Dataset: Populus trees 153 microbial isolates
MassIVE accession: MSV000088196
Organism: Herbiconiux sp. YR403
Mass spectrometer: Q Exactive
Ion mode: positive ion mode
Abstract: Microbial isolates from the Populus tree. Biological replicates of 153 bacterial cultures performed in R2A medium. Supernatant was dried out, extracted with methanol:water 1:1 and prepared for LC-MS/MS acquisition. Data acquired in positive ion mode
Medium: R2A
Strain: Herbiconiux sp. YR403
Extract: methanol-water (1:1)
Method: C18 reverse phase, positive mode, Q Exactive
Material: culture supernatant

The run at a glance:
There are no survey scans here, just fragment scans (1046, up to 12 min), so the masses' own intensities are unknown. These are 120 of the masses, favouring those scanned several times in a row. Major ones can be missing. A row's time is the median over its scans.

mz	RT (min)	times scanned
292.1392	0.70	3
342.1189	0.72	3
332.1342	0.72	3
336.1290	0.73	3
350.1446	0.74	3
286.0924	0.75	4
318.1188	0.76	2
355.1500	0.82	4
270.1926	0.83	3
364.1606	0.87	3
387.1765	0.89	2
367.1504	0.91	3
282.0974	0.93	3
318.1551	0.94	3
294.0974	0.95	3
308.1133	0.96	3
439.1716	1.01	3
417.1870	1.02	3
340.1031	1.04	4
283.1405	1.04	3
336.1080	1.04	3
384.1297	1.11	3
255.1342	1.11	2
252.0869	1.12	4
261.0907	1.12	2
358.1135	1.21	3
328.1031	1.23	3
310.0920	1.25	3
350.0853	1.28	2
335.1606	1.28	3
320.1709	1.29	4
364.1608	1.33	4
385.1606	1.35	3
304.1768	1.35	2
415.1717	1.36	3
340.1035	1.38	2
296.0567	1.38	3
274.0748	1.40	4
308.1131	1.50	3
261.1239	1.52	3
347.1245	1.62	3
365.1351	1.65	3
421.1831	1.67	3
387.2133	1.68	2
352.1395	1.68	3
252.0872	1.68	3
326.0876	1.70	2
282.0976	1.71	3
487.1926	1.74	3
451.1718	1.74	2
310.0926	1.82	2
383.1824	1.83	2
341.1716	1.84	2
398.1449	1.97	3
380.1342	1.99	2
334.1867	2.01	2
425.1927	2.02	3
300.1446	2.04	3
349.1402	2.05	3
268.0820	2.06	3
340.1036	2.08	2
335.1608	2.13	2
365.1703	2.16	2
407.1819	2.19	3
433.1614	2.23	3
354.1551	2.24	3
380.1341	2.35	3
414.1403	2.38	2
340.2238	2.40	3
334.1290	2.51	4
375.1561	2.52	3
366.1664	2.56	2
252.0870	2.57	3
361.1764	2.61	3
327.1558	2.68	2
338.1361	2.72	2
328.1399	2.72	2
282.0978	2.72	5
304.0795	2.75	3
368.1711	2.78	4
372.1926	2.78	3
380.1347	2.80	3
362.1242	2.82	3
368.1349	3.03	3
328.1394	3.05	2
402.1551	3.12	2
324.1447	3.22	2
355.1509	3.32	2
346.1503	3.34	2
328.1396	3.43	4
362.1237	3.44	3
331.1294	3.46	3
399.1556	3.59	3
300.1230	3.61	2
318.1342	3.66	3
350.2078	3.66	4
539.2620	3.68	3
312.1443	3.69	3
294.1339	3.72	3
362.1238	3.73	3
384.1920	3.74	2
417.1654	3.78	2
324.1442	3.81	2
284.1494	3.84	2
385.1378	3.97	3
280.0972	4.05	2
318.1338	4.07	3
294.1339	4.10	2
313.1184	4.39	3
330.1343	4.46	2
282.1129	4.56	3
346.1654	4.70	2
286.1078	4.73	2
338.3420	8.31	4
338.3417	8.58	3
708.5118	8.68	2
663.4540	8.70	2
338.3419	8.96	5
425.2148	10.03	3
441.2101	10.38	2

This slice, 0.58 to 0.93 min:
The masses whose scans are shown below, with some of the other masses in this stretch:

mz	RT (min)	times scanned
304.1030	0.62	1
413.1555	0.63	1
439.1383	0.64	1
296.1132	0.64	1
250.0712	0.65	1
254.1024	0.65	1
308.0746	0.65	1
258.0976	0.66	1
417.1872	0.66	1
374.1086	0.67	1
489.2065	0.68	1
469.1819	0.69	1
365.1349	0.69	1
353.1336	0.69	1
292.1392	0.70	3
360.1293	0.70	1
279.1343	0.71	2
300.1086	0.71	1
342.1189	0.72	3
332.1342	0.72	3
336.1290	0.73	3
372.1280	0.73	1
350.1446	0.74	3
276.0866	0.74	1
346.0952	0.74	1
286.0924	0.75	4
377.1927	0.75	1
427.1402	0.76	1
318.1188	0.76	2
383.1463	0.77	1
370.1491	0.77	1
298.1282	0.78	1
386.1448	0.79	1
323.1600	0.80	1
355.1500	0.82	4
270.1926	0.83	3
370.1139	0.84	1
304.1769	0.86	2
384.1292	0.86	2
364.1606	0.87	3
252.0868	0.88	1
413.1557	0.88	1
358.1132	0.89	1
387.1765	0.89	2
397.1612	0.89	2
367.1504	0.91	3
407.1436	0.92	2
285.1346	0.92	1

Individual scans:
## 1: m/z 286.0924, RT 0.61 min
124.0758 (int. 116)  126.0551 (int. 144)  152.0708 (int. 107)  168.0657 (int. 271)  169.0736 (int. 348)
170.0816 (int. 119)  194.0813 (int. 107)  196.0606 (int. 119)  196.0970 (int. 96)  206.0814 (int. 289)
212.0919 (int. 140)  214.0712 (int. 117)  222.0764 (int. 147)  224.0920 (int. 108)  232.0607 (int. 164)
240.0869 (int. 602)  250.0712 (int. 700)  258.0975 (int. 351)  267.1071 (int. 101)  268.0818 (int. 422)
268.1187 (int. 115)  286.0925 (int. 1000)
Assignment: Composition C12H16NO7+; not identified further.
Assigned peaks:
124.0758 C7H10NO+ (loss of C5H6O6)
152.0708 C8H10NO2+ (loss of C4H6O5)
168.0657 C8H10NO3+ (loss of C4H6O4)
169.0736 C8H11NO3+•
170.0816 C8H12NO3+ (loss of C4H4O4)
194.0813 C10H12NO3+ (loss of C2H4O4)
196.0606 C9H10NO4+ (loss of C3H6O3)
196.0970 C10H14NO3+ (loss of C2H2O4)
206.0814 C11H12NO3+ (loss of CH4O4)
212.0919 C10H14NO4+ (loss of C2H2O3)
214.0712 C9H12NO5+ (loss of C3H4O2)
222.0764 C11H12NO4+ (loss of CH2O2 + H2O)
224.0920 C11H14NO4+ (loss of CH2O3)
232.0607 C12H10NO4+ (loss of 3 H2O)
240.0869 C11H14NO5+ (loss of CH2O2)
250.0712 C12H12NO5+ (loss of 2 H2O)
258.0975 C11H16NO6+ (loss of CO)
268.0818 C12H14NO6+ (loss of H2O)
286.0925 C12H16NO7+ (precursor)

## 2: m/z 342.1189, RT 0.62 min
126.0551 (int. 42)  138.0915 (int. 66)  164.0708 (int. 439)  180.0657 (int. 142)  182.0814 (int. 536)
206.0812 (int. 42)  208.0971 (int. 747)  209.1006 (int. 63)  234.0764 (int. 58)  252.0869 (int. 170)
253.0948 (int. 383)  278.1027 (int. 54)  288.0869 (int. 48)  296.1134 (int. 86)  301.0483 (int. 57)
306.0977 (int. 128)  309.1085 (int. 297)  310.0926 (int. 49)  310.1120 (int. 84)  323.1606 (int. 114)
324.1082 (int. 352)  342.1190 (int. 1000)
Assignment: Composition C15H20NO8+; not identified further.
Assigned peaks:
138.0915 C8H12NO+
164.0708 C9H10NO2+ (loss of C6H10O6)
180.0657 C9H10NO3+ (loss of C6H10O5)
182.0814 C9H12NO3+ (loss of C6H8O5)
206.0812 C11H12NO3+ (loss of C4H8O5)
208.0971 C11H14NO3+ (loss of C4H6O5)
234.0764 C12H12NO4+ (loss of C3H8O4)
252.0869 C12H14NO5+ (loss of C3H6O3)
253.0948 C12H15NO5+•
278.1027 C14H16NO5+ (loss of CH2O2 + H2O)
288.0869 C15H14NO5+ (loss of 3 H2O)
296.1134 C14H18NO6+ (loss of CH2O2)
306.0977 C15H16NO6+ (loss of 2 H2O)
310.0926 C14H16NO7+ (loss of CH4O)
324.1082 C15H18NO7+ (loss of H2O)
342.1190 C15H20NO8+ (precursor)

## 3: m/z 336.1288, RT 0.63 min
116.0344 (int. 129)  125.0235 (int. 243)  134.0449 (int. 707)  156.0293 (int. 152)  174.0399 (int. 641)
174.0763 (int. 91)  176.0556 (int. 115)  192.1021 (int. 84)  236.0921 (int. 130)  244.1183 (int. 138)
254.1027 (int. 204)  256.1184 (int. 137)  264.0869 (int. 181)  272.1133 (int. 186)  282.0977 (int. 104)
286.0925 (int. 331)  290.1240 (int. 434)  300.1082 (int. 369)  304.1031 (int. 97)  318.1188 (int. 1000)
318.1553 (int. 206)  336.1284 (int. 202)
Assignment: Composition C13H22NO9+; not identified further.
Assigned peaks:
116.0344 C4H6NO3+
125.0235 C6H5O3+
134.0449 C4H8NO4+
156.0293 C6H6NO4+ (loss of C7H16O5)
174.0399 C6H8NO5+ (loss of C7H14O4)
174.0763 C7H12NO4+ (loss of C6H10O5)
176.0556 C6H10NO5+ (loss of C7H12O4)
192.1021 C11H14NO2+
236.0921 C12H14NO4+
244.1183 C11H18NO5+ (loss of C2H4O4)
254.1027 C12H16NO5+
256.1184 C12H18NO5+ (loss of CH4O4)
264.0869 C13H14NO5+
272.1133 C12H18NO6+ (loss of CH2O2 + H2O)
282.0977 C13H16NO6+ (loss of 3 H2O)
286.0925 C12H16NO7+
290.1240 C12H20NO7+ (loss of CH2O2)
300.1082 C13H18NO7+ (loss of 2 H2O)
304.1031 C12H18NO8+ (loss of CH4O)
318.1188 C13H20NO8+ (loss of H2O)
336.1284 C13H22NO9+ (precursor)

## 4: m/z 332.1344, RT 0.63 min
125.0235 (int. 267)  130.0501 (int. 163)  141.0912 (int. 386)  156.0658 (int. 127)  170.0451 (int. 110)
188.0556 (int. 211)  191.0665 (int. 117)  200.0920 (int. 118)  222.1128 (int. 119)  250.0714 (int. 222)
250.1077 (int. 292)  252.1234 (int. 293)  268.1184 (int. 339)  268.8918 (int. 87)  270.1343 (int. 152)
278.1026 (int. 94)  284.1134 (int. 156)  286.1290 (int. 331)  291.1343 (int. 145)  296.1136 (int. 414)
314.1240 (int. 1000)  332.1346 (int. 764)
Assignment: Likely formula C14H21NO8 ([M+H]+, ion C14H22NO8+).
Assigned peaks:
125.0235 C6H5O3+
130.0501 C5H8NO3+
141.0912 C8H13O2+ (loss of C6H9NO6)
156.0658 C7H10NO3+ (loss of C7H12O5)
170.0451 C7H8NO4+ (loss of C7H14O4)
188.0556 C7H10NO5+ (loss of C7H12O3)
200.0920 C9H14NO4+ (loss of C5H8O4)
222.1128 C12H16NO3+ (loss of C2H6O5)
250.0714 C12H12NO5+
250.1077 C13H16NO4+
252.1234 C13H18NO4+ (loss of CH4O4)
268.1184 C13H18NO5+ (loss of CH2O2 + H2O)
270.1343 C13H20NO5+ (loss of CH2O3)
278.1026 C14H16NO5+ (loss of 3 H2O)
284.1134 C13H18NO6+ (loss of CH4O2)
286.1290 C13H20NO6+ (loss of CH2O2)
296.1136 C14H18NO6+ (loss of 2 H2O)
314.1240 C14H20NO7+ (loss of H2O)
332.1346 C14H22NO8+ (precursor)

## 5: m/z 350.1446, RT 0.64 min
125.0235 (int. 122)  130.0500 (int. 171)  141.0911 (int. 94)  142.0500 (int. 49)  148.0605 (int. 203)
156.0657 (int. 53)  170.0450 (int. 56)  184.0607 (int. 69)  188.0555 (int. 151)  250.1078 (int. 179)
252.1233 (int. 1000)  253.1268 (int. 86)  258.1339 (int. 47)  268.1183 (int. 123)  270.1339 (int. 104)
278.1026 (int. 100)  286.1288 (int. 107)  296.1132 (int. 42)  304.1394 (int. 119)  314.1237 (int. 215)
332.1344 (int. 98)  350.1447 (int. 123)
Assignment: Composition C14H24NO9+; not identified further.
Assigned peaks:
125.0235 C6H5O3+
130.0500 C5H8NO3+
141.0911 C8H13O2+
142.0500 C6H8NO3+
148.0605 C5H10NO4+
156.0657 C7H10NO3+ (loss of C7H14O6)
170.0450 C7H8NO4+ (loss of C7H16O5)
184.0607 C8H10NO4+ (loss of C6H14O5)
188.0555 C7H10NO5+ (loss of C7H14O4)
250.1078 C13H16NO4+
252.1233 C13H18NO4+
258.1339 C12H20NO5+ (loss of C2H4O4)
268.1183 C13H18NO5+
270.1339 C13H20NO5+ (loss of CH4O4)
278.1026 C14H16NO5+
286.1288 C13H20NO6+ (loss of CH2O2 + H2O)
296.1132 C14H18NO6+ (loss of 3 H2O)
304.1394 C13H22NO7+ (loss of CH2O2)
314.1237 C14H20NO7+ (loss of 2 H2O)
332.1344 C14H22NO8+ (loss of H2O)
350.1447 C14H24NO9+ (precursor)

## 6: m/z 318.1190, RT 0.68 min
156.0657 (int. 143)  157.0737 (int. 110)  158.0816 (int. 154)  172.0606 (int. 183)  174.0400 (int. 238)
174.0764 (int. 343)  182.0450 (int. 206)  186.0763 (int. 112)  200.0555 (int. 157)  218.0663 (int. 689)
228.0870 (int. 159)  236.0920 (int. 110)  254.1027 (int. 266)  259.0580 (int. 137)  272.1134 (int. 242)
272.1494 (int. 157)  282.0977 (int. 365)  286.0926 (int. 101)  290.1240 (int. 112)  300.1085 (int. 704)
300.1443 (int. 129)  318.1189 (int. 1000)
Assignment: Composition C13H20NO8+; not identified further.
Assigned peaks:
156.0657 C7H10NO3+ (loss of C6H10O5)
158.0816 C7H12NO3+ (loss of C6H8O5)
172.0606 C7H10NO4+ (loss of C6H10O4)
174.0400 C6H8NO5+ (loss of C7H12O3)
174.0764 C7H12NO4+ (loss of C6H8O4)
182.0450 C8H8NO4+ (loss of C5H12O4)
186.0763 C8H12NO4+ (loss of C5H8O4)
200.0555 C8H10NO5+ (loss of C5H10O3)
218.0663 C8H12NO6+ (loss of C5H8O2)
228.0870 C10H14NO5+ (loss of C3H6O3)
236.0920 C12H14NO4+
254.1027 C12H16NO5+ (loss of CH2O2 + H2O)
272.1134 C12H18NO6+ (loss of CH2O2)
282.0977 C13H16NO6+ (loss of 2 H2O)
286.0926 C12H16NO7+ (loss of CH4O)
290.1240 C12H20NO7+ (loss of CO)
300.1085 C13H18NO7+ (loss of H2O)
318.1189 C13H20NO8+ (precursor)

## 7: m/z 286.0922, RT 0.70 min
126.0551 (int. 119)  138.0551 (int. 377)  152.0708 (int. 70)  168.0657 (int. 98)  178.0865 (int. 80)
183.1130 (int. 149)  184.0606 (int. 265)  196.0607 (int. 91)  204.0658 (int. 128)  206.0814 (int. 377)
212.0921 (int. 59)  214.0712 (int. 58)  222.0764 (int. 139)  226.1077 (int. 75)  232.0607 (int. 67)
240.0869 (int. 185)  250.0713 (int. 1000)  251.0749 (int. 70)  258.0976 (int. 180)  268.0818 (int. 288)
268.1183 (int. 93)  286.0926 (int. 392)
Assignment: Composition C12H16NO7+; not identified further.
Assigned peaks:
138.0551 C7H8NO2+ (loss of C5H8O5)
152.0708 C8H10NO2+ (loss of C4H6O5)
168.0657 C8H10NO3+ (loss of C4H6O4)
178.0865 C10H12NO2+ (loss of C2H4O5)
184.0606 C8H10NO4+ (loss of C4H6O3)
196.0607 C9H10NO4+ (loss of C3H6O3)
204.0658 C11H10NO3+
206.0814 C11H12NO3+ (loss of CH4O4)
212.0921 C10H14NO4+ (loss of C2H2O3)
214.0712 C9H12NO5+ (loss of C3H4O2)
222.0764 C11H12NO4+ (loss of CH2O2 + H2O)
232.0607 C12H10NO4+ (loss of 3 H2O)
240.0869 C11H14NO5+ (loss of CH2O2)
250.0713 C12H12NO5+ (loss of 2 H2O)
258.0976 C11H16NO6+ (loss of CO)
268.0818 C12H14NO6+ (loss of H2O)
286.0926 C12H16NO7+ (precursor)

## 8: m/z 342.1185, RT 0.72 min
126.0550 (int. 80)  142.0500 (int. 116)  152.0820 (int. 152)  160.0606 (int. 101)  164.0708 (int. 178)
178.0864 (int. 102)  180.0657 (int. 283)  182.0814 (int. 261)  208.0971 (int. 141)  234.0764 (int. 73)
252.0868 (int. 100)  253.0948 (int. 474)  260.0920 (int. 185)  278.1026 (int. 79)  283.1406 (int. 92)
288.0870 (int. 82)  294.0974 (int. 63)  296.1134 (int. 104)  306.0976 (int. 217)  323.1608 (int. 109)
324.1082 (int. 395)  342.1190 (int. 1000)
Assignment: Composition C15H20NO8+; not identified further.
Assigned peaks:
142.0500 C6H8NO3+
160.0606 C6H10NO4+ (loss of C9H10O4)
164.0708 C9H10NO2+ (loss of C6H10O6)
178.0864 C10H12NO2+ (loss of C5H8O6)
180.0657 C9H10NO3+ (loss of C6H10O5)
182.0814 C9H12NO3+ (loss of C6H8O5)
208.0971 C11H14NO3+ (loss of C4H6O5)
234.0764 C12H12NO4+ (loss of C3H8O4)
252.0868 C12H14NO5+ (loss of C3H6O3)
253.0948 C12H15NO5+•
260.0920 C14H14NO4+
278.1026 C14H16NO5+ (loss of CH2O2 + H2O)
288.0870 C15H14NO5+ (loss of 3 H2O)
294.0974 C14H16NO6+ (loss of CH4O2)
296.1134 C14H18NO6+ (loss of CH2O2)
306.0976 C15H16NO6+ (loss of 2 H2O)
324.1082 C15H18NO7+ (loss of H2O)
342.1190 C15H20NO8+ (precursor)

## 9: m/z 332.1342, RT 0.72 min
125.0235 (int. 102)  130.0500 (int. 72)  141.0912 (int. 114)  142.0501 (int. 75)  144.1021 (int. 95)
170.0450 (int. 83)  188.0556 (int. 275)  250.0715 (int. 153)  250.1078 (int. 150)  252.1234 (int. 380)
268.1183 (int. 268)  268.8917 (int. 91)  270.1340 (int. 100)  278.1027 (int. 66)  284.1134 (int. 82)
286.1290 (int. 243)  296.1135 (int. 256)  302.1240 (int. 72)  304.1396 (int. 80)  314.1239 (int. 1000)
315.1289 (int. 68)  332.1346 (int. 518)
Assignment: Likely formula C14H21NO8 ([M+H]+, ion C14H22NO8+).
Assigned peaks:
125.0235 C6H5O3+
130.0500 C5H8NO3+
141.0912 C8H13O2+ (loss of C6H9NO6)
142.0501 C6H8NO3+ (loss of C8H14O5)
144.1021 C7H14NO2+ (loss of C7H8O6)
170.0450 C7H8NO4+ (loss of C7H14O4)
188.0556 C7H10NO5+ (loss of C7H12O3)
250.0715 C12H12NO5+
250.1078 C13H16NO4+
252.1234 C13H18NO4+ (loss of CH4O4)
268.1183 C13H18NO5+ (loss of CH2O2 + H2O)
270.1340 C13H20NO5+ (loss of CH2O3)
278.1027 C14H16NO5+ (loss of 3 H2O)
284.1134 C13H18NO6+ (loss of CH4O2)
286.1290 C13H20NO6+ (loss of CH2O2)
296.1135 C14H18NO6+ (loss of 2 H2O)
302.1240 C13H20NO7+ (loss of CH2O)
304.1396 C13H22NO7+ (loss of CO)
314.1239 C14H20NO7+ (loss of H2O)
332.1346 C14H22NO8+ (precursor)

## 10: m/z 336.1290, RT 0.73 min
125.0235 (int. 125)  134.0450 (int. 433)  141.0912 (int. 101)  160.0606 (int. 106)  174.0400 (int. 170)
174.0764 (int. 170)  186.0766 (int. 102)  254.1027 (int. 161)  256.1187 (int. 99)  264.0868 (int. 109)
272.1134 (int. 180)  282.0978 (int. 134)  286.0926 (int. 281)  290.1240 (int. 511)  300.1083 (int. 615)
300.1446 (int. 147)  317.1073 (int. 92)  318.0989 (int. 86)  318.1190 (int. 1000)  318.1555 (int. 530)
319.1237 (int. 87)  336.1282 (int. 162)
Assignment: Likely formula C13H21NO9 ([M+H]+, ion C13H22NO9+).
Assigned peaks:
125.0235 C6H5O3+
134.0450 C4H8NO4+
141.0912 C8H13O2+ (loss of C5H9NO7)
160.0606 C6H10NO4+ (loss of C7H12O5)
174.0400 C6H8NO5+ (loss of C7H14O4)
174.0764 C7H12NO4+ (loss of C6H10O5)
186.0766 C8H12NO4+ (loss of C5H10O5)
254.1027 C12H16NO5+
256.1187 C12H18NO5+ (loss of CH4O4)
264.0868 C13H14NO5+
272.1134 C12H18NO6+ (loss of CH2O2 + H2O)
282.0978 C13H16NO6+ (loss of 3 H2O)
286.0926 C12H16NO7+
290.1240 C12H20NO7+ (loss of CH2O2)
300.1083 C13H18NO7+ (loss of 2 H2O)
318.1190 C13H20NO8+ (loss of H2O)
336.1282 C13H22NO9+ (precursor)

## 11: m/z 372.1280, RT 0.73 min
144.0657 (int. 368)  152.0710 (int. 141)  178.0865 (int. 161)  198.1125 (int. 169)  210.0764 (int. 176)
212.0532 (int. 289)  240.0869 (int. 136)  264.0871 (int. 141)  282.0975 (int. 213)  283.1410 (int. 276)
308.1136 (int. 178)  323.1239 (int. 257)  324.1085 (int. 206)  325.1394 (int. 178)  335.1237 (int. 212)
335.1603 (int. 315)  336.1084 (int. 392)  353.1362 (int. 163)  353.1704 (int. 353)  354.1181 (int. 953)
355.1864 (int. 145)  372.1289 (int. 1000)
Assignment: Likely formula C14H23NO9 ([M+Na]+, ion C14H23NNaO9+). This ion alone may not settle the call.
Assigned peaks:
144.0657 C6H10NO3+
152.0710 C8H10NO2+
178.0865 C10H12NO2+
198.1125 C10H16NO3+ (loss of C4H7NaO6)
210.0764 C10H12NO4+
212.0532 C7H11NNaO5+ (loss of C7H12O4)
240.0869 C11H14NO5+
264.0871 C13H14NO5+
282.0975 C13H16NO6+
372.1289 C14H23NNaO9+ (precursor)

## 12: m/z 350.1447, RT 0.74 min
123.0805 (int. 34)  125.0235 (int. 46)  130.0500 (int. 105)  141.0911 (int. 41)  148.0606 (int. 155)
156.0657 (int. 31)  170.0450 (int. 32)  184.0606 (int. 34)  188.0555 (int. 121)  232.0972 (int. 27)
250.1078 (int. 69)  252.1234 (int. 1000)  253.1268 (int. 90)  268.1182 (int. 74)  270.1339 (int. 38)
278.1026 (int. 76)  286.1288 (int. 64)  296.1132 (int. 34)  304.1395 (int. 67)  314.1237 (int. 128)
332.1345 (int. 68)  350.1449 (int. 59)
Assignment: Composition C14H24NO9+; not identified further.
Assigned peaks:
125.0235 C6H5O3+
130.0500 C5H8NO3+
141.0911 C8H13O2+
148.0606 C5H10NO4+
188.0555 C7H10NO5+ (loss of C7H14O4)
250.1078 C13H16NO4+
252.1234 C13H18NO4+
268.1182 C13H18NO5+
278.1026 C14H16NO5+
286.1288 C13H20NO6+ (loss of CH2O2 + H2O)
304.1395 C13H22NO7+ (loss of CH2O2)
314.1237 C14H20NO7+ (loss of 2 H2O)
332.1345 C14H22NO8+ (loss of H2O)
350.1449 C14H24NO9+ (precursor)

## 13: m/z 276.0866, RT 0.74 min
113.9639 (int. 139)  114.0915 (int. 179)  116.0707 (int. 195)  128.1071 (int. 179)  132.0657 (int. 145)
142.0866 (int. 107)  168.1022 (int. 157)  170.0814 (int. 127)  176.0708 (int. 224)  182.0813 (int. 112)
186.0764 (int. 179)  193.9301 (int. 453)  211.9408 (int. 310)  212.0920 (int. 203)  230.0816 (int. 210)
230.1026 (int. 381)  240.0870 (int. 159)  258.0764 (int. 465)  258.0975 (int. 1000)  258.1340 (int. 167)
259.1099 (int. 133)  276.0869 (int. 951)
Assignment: Tentative composition C14H14NO5+.

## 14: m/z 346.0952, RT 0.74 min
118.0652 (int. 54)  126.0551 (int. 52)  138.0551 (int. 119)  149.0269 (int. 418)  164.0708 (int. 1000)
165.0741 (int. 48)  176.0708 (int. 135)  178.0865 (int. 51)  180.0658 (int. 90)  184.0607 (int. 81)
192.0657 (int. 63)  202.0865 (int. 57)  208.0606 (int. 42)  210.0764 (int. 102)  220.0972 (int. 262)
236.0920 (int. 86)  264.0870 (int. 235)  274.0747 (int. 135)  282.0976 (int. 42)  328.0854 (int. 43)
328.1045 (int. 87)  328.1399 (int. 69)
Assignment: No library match. Tentative formulas, best first: C14H20NO7S+, score 0.86. Top candidate: [M+H]+ of C14H19NO7S. Assuming C14H20NO7S+: fragments: 328.0854 C14H18NO6S+, 282.0976 C13H16NO6+, 274.0747 C11H16NO5S+, 264.0870 C13H14NO5+, 236.0920 C12H14NO4+, 220.0972 C12H14NO3+, 210.0764 C10H12NO4+, 208.0606 C10H10NO4+, 202.0865 C12H12NO2+, 192.0657 C10H10NO3+, 184.0607 C8H10NO4+, 180.0658 C9H10NO3+, 178.0865 C10H12NO2+, 176.0708 C10H10NO2+, 164.0708 C9H10NO2+, 149.0269 C5H9O3S+, 138.0551 C7H8NO2+, 118.0652 C8H8N+.

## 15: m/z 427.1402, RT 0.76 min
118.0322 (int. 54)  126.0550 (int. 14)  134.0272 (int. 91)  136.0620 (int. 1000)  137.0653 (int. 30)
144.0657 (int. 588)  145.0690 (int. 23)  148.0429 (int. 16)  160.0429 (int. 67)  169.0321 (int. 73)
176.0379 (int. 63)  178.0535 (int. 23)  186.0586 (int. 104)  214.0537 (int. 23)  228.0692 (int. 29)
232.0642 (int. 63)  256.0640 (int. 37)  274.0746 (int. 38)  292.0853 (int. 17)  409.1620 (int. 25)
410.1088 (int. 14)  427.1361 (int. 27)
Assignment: Likely formula C16H22N6O6S ([M+H]+, ion C16H23N6O6S+).
Candidates for C16H22N6O6S [M+H]+, with the chance of each:
CC(=O)NC(CCSCC1OC(n2cnc3c(N)ncnc32)C(O)C1O)C(=O)O (in silico) (0.21)
other (0.79)
Assigned peaks:
118.0322 C4H8NOS+
134.0272 C4H8NO2S+
136.0620 C5H6N5+
144.0657 C6H10NO3+
160.0429 C6H10NO2S+
169.0321 C8H9O2S+
176.0379 C6H10NO3S+
186.0586 C8H12NO2S+
232.0642 C9H14NO4S+ (loss of C7H9N5O2)
427.1361 C16H23N6O6S+ (precursor)

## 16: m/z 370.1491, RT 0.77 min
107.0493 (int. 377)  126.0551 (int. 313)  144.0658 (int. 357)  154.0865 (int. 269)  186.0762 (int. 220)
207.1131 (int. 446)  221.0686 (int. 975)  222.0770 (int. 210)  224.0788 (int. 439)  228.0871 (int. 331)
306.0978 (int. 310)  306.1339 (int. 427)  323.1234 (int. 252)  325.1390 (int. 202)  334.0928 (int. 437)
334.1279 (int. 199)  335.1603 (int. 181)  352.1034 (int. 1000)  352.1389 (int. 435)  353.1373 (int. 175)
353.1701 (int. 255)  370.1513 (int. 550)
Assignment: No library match. No formula scored well. Losses from the precursor: H2O to 352.1389, 2 H2O to 334.1279, CH2O2 + H2O to 306.1339. Fragments with one fitting formula: 154.0865 C8H12NO2+, 144.0658 C6H10NO3+, 107.0493 C7H7O+.

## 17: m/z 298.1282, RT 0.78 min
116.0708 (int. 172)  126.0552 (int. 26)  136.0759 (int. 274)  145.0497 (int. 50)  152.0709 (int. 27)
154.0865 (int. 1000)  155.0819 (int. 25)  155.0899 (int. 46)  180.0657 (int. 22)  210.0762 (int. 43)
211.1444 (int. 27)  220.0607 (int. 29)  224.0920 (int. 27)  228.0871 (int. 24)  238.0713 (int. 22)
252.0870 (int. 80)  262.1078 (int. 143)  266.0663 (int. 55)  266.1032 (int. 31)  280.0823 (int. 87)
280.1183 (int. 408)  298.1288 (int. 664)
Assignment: Composition C14H20NO6+; not identified further.
Assigned peaks:
116.0708 C5H10NO2+ (loss of C9H10O4)
136.0759 C8H10NO+ (loss of C6H10O5)
145.0497 C6H9O4+ (loss of C8H11NO2)
154.0865 C8H12NO2+ (loss of C6H8O4)
210.0762 C10H12NO4+ (loss of C4H8O2)
252.0870 C12H14NO5+ (loss of C2H6O)
262.1078 C14H16NO4+ (loss of 2 H2O)
280.1183 C14H18NO5+ (loss of H2O)
298.1288 C14H20NO6+ (precursor)

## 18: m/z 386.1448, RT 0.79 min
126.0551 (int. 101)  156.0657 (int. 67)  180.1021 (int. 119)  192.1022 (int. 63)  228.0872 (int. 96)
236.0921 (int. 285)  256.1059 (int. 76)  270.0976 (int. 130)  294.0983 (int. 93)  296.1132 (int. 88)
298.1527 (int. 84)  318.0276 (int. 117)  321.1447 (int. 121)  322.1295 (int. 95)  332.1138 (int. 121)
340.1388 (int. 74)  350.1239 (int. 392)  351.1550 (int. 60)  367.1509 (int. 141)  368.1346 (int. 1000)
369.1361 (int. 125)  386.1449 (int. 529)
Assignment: Likely formula C17H23NO9 ([M+H]+, ion C17H24NO9+).
Assigned peaks:
156.0657 C7H10NO3+
180.1021 C10H14NO2+
192.1022 C11H14NO2+ (loss of C6H10O7)
228.0872 C10H14NO5+ (loss of C7H10O4)
236.0921 C12H14NO4+ (loss of C5H10O5)
270.0976 C12H16NO6+ (loss of C5H8O3)
294.0983 C14H16NO6+ (loss of C3H8O3)
296.1132 C14H18NO6+ (loss of C3H6O3)
322.1295 C16H20NO6+ (loss of CH2O2 + H2O)
332.1138 C17H18NO6+ (loss of 3 H2O)
340.1388 C16H22NO7+ (loss of CH2O2)
350.1239 C17H20NO7+ (loss of 2 H2O)
368.1346 C17H22NO8+ (loss of H2O)
386.1449 C17H24NO9+ (precursor)

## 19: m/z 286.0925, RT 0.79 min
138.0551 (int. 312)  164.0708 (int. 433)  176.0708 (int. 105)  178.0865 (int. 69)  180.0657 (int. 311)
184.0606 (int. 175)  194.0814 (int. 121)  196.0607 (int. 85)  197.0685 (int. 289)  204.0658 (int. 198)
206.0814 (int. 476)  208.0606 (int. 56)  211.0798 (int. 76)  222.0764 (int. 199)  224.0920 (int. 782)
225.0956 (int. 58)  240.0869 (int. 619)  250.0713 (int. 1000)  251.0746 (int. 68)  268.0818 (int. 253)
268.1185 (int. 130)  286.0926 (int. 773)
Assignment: Composition C12H16NO7+; not identified further.
Assigned peaks:
138.0551 C7H8NO2+ (loss of C5H8O5)
164.0708 C9H10NO2+ (loss of C3H6O5)
176.0708 C10H10NO2+ (loss of C2H6O5)
178.0865 C10H12NO2+ (loss of C2H4O5)
180.0657 C9H10NO3+ (loss of C3H6O4)
184.0606 C8H10NO4+ (loss of C4H6O3)
194.0814 C10H12NO3+ (loss of C2H4O4)
196.0607 C9H10NO4+ (loss of C3H6O3)
197.0685 C9H11NO4+•
204.0658 C11H10NO3+
206.0814 C11H12NO3+ (loss of CH4O4)
208.0606 C10H10NO4+ (loss of C2H6O3)
222.0764 C11H12NO4+ (loss of CH2O2 + H2O)
224.0920 C11H14NO4+ (loss of CH2O3)
240.0869 C11H14NO5+ (loss of CH2O2)
250.0713 C12H12NO5+ (loss of 2 H2O)
268.0818 C12H14NO6+ (loss of H2O)
286.0926 C12H16NO7+ (precursor)

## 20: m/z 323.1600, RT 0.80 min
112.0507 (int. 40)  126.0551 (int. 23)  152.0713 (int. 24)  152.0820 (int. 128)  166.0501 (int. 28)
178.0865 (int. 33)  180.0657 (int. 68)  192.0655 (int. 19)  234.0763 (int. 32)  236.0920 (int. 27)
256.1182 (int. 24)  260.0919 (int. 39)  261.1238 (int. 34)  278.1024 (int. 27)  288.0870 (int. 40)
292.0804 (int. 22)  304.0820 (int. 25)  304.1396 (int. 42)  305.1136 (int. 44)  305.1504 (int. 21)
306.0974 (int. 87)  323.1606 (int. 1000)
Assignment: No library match. No formula scored well. Losses from the precursor: H2O to 305.1504, C2H7N to 278.1024. Fragments with one fitting formula: 152.0820 C7H10N3O+, 152.0713 C8H10NO2+, 112.0507 C4H6N3O+.

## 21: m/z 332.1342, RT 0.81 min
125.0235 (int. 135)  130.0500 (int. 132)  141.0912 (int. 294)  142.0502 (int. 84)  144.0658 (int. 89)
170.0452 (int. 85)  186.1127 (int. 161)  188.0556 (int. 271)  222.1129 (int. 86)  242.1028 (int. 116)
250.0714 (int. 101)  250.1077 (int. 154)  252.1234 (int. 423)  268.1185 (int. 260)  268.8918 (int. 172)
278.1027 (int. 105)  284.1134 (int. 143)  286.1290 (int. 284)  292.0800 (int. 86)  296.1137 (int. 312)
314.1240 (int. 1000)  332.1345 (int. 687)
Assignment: Composition C14H22NO8+; not identified further.
Assigned peaks:
125.0235 C6H5O3+
130.0500 C5H8NO3+
141.0912 C8H13O2+ (loss of C6H9NO6)
142.0502 C6H8NO3+ (loss of C8H14O5)
144.0658 C6H10NO3+ (loss of C8H12O5)
170.0452 C7H8NO4+ (loss of C7H14O4)
186.1127 C9H16NO3+ (loss of C5H6O5)
188.0556 C7H10NO5+ (loss of C7H12O3)
222.1129 C12H16NO3+ (loss of C2H6O5)
242.1028 C11H16NO5+ (loss of C3H6O3)
250.0714 C12H12NO5+
250.1077 C13H16NO4+
252.1234 C13H18NO4+ (loss of CH4O4)
268.1185 C13H18NO5+ (loss of CH2O2 + H2O)
278.1027 C14H16NO5+ (loss of 3 H2O)
284.1134 C13H18NO6+ (loss of CH4O2)
286.1290 C13H20NO6+ (loss of CH2O2)
296.1137 C14H18NO6+ (loss of 2 H2O)
314.1240 C14H20NO7+ (loss of H2O)
332.1345 C14H22NO8+ (precursor)

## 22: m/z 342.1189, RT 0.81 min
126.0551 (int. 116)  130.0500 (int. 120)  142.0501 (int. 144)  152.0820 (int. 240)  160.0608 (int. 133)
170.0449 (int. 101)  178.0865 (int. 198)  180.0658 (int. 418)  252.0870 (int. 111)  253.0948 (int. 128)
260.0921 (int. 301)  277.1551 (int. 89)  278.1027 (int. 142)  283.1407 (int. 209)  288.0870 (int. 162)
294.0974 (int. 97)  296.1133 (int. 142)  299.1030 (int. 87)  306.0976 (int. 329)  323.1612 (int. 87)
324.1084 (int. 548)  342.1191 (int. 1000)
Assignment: Likely formula C15H19NO8 ([M+H]+, ion C15H20NO8+).
Candidates for C15H19NO8 [M+H]+, with the chance of each:
O=C(O)C(Cc1ccc(O)cc1)N=CC1(O)OCC(O)C(O)C1O (0.19)
O=C(O)CCCC(NC(Cc1ccc(O)c(O)c1)C(=O)O)C(=O)O (0.08)
other (0.73)
Assigned peaks:
130.0500 C5H8NO3+
142.0501 C6H8NO3+
160.0608 C6H10NO4+ (loss of C9H10O4)
170.0449 C7H8NO4+ (loss of C8H12O4)
178.0865 C10H12NO2+ (loss of C5H8O6)
180.0658 C9H10NO3+ (loss of C6H10O5)
252.0870 C12H14NO5+ (loss of C3H6O3)
253.0948 C12H15NO5+•
260.0921 C14H14NO4+
278.1027 C14H16NO5+ (loss of CH2O2 + H2O)
288.0870 C15H14NO5+ (loss of 3 H2O)
294.0974 C14H16NO6+ (loss of CH4O2)
296.1133 C14H18NO6+ (loss of CH2O2)
306.0976 C15H16NO6+ (loss of 2 H2O)
324.1084 C15H18NO7+ (loss of H2O)
342.1191 C15H20NO8+ (precursor)

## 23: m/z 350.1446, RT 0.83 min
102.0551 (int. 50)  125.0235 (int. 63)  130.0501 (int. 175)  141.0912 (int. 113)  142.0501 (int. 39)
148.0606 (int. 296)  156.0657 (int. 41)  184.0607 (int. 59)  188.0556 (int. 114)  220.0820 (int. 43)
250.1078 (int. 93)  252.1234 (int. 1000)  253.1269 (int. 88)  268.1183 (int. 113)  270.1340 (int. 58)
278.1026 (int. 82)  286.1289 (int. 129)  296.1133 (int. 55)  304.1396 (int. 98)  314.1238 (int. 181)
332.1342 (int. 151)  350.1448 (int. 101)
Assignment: Composition C14H24NO9+; not identified further.
Assigned peaks:
102.0551 C4H8NO2+
125.0235 C6H5O3+
130.0501 C5H8NO3+
141.0912 C8H13O2+
148.0606 C5H10NO4+
156.0657 C7H10NO3+ (loss of C7H14O6)
184.0607 C8H10NO4+ (loss of C6H14O5)
188.0556 C7H10NO5+ (loss of C7H14O4)
220.0820 C8H14NO6+ (loss of C6H10O3)
250.1078 C13H16NO4+
252.1234 C13H18NO4+
268.1183 C13H18NO5+
270.1340 C13H20NO5+ (loss of CH4O4)
278.1026 C14H16NO5+
286.1289 C13H20NO6+ (loss of CH2O2 + H2O)
296.1133 C14H18NO6+ (loss of 3 H2O)
304.1396 C13H22NO7+ (loss of CH2O2)
314.1238 C14H20NO7+ (loss of 2 H2O)
332.1342 C14H22NO8+ (loss of H2O)
350.1448 C14H24NO9+ (precursor)

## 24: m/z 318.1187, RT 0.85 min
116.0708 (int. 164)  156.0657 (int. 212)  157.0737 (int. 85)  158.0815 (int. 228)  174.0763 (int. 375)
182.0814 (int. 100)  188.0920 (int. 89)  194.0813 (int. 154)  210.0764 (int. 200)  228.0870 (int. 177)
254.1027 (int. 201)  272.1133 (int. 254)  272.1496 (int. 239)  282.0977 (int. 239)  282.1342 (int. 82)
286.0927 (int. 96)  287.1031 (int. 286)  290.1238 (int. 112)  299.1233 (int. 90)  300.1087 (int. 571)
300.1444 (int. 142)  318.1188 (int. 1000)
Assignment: Elutes with scan 10, and the two masses fit one molecule, C13H21NO9, as [M+H]+ there and [M+H-H2O]+ here. The ion is then C13H20NO8+.
Assigned peaks:
116.0708 C5H10NO2+
156.0657 C7H10NO3+ (loss of C6H10O5)
158.0815 C7H12NO3+ (loss of C6H8O5)
174.0763 C7H12NO4+ (loss of C6H8O4)
182.0814 C9H12NO3+ (loss of C4H8O5)
188.0920 C8H14NO4+ (loss of C5H6O4)
194.0813 C10H12NO3+ (loss of C3H8O5)
210.0764 C10H12NO4+ (loss of C3H8O4)
228.0870 C10H14NO5+ (loss of C3H6O3)
254.1027 C12H16NO5+ (loss of CH2O2 + H2O)
272.1133 C12H18NO6+ (loss of CH2O2)
282.0977 C13H16NO6+ (loss of 2 H2O)
286.0927 C12H16NO7+ (loss of CH4O)
290.1238 C12H20NO7+ (loss of CO)
300.1087 C13H18NO7+ (loss of H2O)
318.1188 C13H20NO8+ (precursor)

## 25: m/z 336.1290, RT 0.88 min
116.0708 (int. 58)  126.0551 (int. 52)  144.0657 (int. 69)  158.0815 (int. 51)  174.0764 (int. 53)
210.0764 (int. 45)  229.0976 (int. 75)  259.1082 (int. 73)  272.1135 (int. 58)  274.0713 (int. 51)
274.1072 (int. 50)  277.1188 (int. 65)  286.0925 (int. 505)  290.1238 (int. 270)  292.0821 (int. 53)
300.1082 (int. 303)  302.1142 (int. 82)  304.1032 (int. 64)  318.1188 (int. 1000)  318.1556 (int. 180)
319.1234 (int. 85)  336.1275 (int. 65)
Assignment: Composition C13H22NO9+; not identified further.
Assigned peaks:
116.0708 C5H10NO2+
144.0657 C6H10NO3+ (loss of C7H12O6)
158.0815 C7H12NO3+ (loss of C6H10O6)
174.0764 C7H12NO4+ (loss of C6H10O5)
210.0764 C10H12NO4+
272.1135 C12H18NO6+ (loss of CH2O2 + H2O)
286.0925 C12H16NO7+
290.1238 C12H20NO7+ (loss of CH2O2)
300.1082 C13H18NO7+ (loss of 2 H2O)
304.1032 C12H18NO8+ (loss of CH4O)
318.1188 C13H20NO8+ (loss of H2O)
336.1275 C13H22NO9+ (precursor)

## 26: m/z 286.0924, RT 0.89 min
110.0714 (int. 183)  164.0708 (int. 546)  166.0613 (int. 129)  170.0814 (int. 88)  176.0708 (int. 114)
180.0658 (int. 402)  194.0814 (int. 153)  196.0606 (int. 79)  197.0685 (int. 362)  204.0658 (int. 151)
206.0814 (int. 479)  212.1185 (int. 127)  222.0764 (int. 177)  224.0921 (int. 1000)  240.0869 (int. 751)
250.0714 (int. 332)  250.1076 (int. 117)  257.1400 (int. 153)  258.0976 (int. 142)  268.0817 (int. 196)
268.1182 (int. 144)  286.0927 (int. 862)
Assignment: Composition C12H16NO7+; not identified further.
Assigned peaks:
164.0708 C9H10NO2+ (loss of C3H6O5)
170.0814 C8H12NO3+ (loss of C4H4O4)
176.0708 C10H10NO2+ (loss of C2H6O5)
180.0658 C9H10NO3+ (loss of C3H6O4)
194.0814 C10H12NO3+ (loss of C2H4O4)
196.0606 C9H10NO4+ (loss of C3H6O3)
197.0685 C9H11NO4+•
204.0658 C11H10NO3+
206.0814 C11H12NO3+ (loss of CH4O4)
222.0764 C11H12NO4+ (loss of CH2O2 + H2O)
224.0921 C11H14NO4+ (loss of CH2O3)
240.0869 C11H14NO5+ (loss of CH2O2)
250.0714 C12H12NO5+ (loss of 2 H2O)
258.0976 C11H16NO6+ (loss of CO)
268.0817 C12H14NO6+ (loss of H2O)
286.0927 C12H16NO7+ (precursor)

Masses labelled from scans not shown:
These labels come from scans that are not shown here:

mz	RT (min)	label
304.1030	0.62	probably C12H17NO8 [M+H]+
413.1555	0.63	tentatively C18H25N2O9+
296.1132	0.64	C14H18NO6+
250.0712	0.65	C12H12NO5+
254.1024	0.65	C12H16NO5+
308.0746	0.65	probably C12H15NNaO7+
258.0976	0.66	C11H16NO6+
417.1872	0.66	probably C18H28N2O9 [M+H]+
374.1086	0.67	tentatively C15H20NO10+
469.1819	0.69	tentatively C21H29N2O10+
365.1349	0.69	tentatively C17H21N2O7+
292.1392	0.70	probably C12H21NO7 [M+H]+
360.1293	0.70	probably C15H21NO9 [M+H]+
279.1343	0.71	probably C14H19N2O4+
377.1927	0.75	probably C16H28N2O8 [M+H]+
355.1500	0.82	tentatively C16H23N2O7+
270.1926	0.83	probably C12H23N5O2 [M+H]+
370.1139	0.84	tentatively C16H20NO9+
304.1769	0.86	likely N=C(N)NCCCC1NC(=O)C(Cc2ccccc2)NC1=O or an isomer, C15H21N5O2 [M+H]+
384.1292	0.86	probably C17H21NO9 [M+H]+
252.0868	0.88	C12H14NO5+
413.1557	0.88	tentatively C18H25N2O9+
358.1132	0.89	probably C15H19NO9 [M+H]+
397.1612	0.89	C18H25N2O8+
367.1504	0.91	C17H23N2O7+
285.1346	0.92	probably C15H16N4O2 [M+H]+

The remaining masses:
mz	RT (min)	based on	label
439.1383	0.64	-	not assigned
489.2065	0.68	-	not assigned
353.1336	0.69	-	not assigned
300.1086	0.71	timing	probably [M+H-2H2O]+ of the molecule that gives 336.1290 (C13H21NO9)
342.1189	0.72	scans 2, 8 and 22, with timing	probably [M+H-H2O]+ of the molecule that gives 360.1293 (C15H21NO9)
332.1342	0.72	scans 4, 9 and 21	probably C14H21NO8 [M+H]+
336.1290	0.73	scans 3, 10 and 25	probably C13H21NO9 [M+H]+
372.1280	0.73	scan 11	probably C14H23NO9 [M+Na]+
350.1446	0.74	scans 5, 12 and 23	C14H24NO9+
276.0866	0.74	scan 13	tentatively C14H14NO5+
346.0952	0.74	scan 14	not assigned
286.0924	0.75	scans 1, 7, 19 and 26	C12H16NO7+
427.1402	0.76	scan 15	probably C16H22N6O6S [M+H]+
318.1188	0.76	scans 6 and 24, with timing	probably [M+H-H2O]+ of the molecule that gives 336.1290 (C13H21NO9)
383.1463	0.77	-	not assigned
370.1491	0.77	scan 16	not assigned
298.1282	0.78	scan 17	C14H20NO6+
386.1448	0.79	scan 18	probably C17H23NO9 [M+H]+
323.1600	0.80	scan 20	not assigned
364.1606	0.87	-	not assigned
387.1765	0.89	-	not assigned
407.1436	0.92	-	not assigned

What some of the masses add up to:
- At 0.70 min, 2 masses probably come from one molecule, C15H21NO9: 360.1293 [M+H]+ and 342.1189 [M+H-H2O]+.
- At 0.73 min, 3 masses probably come from one molecule, C13H21NO9: 336.1290 [M+H]+, 318.1188 [M+H-H2O]+ and 300.1086 [M+H-2H2O]+.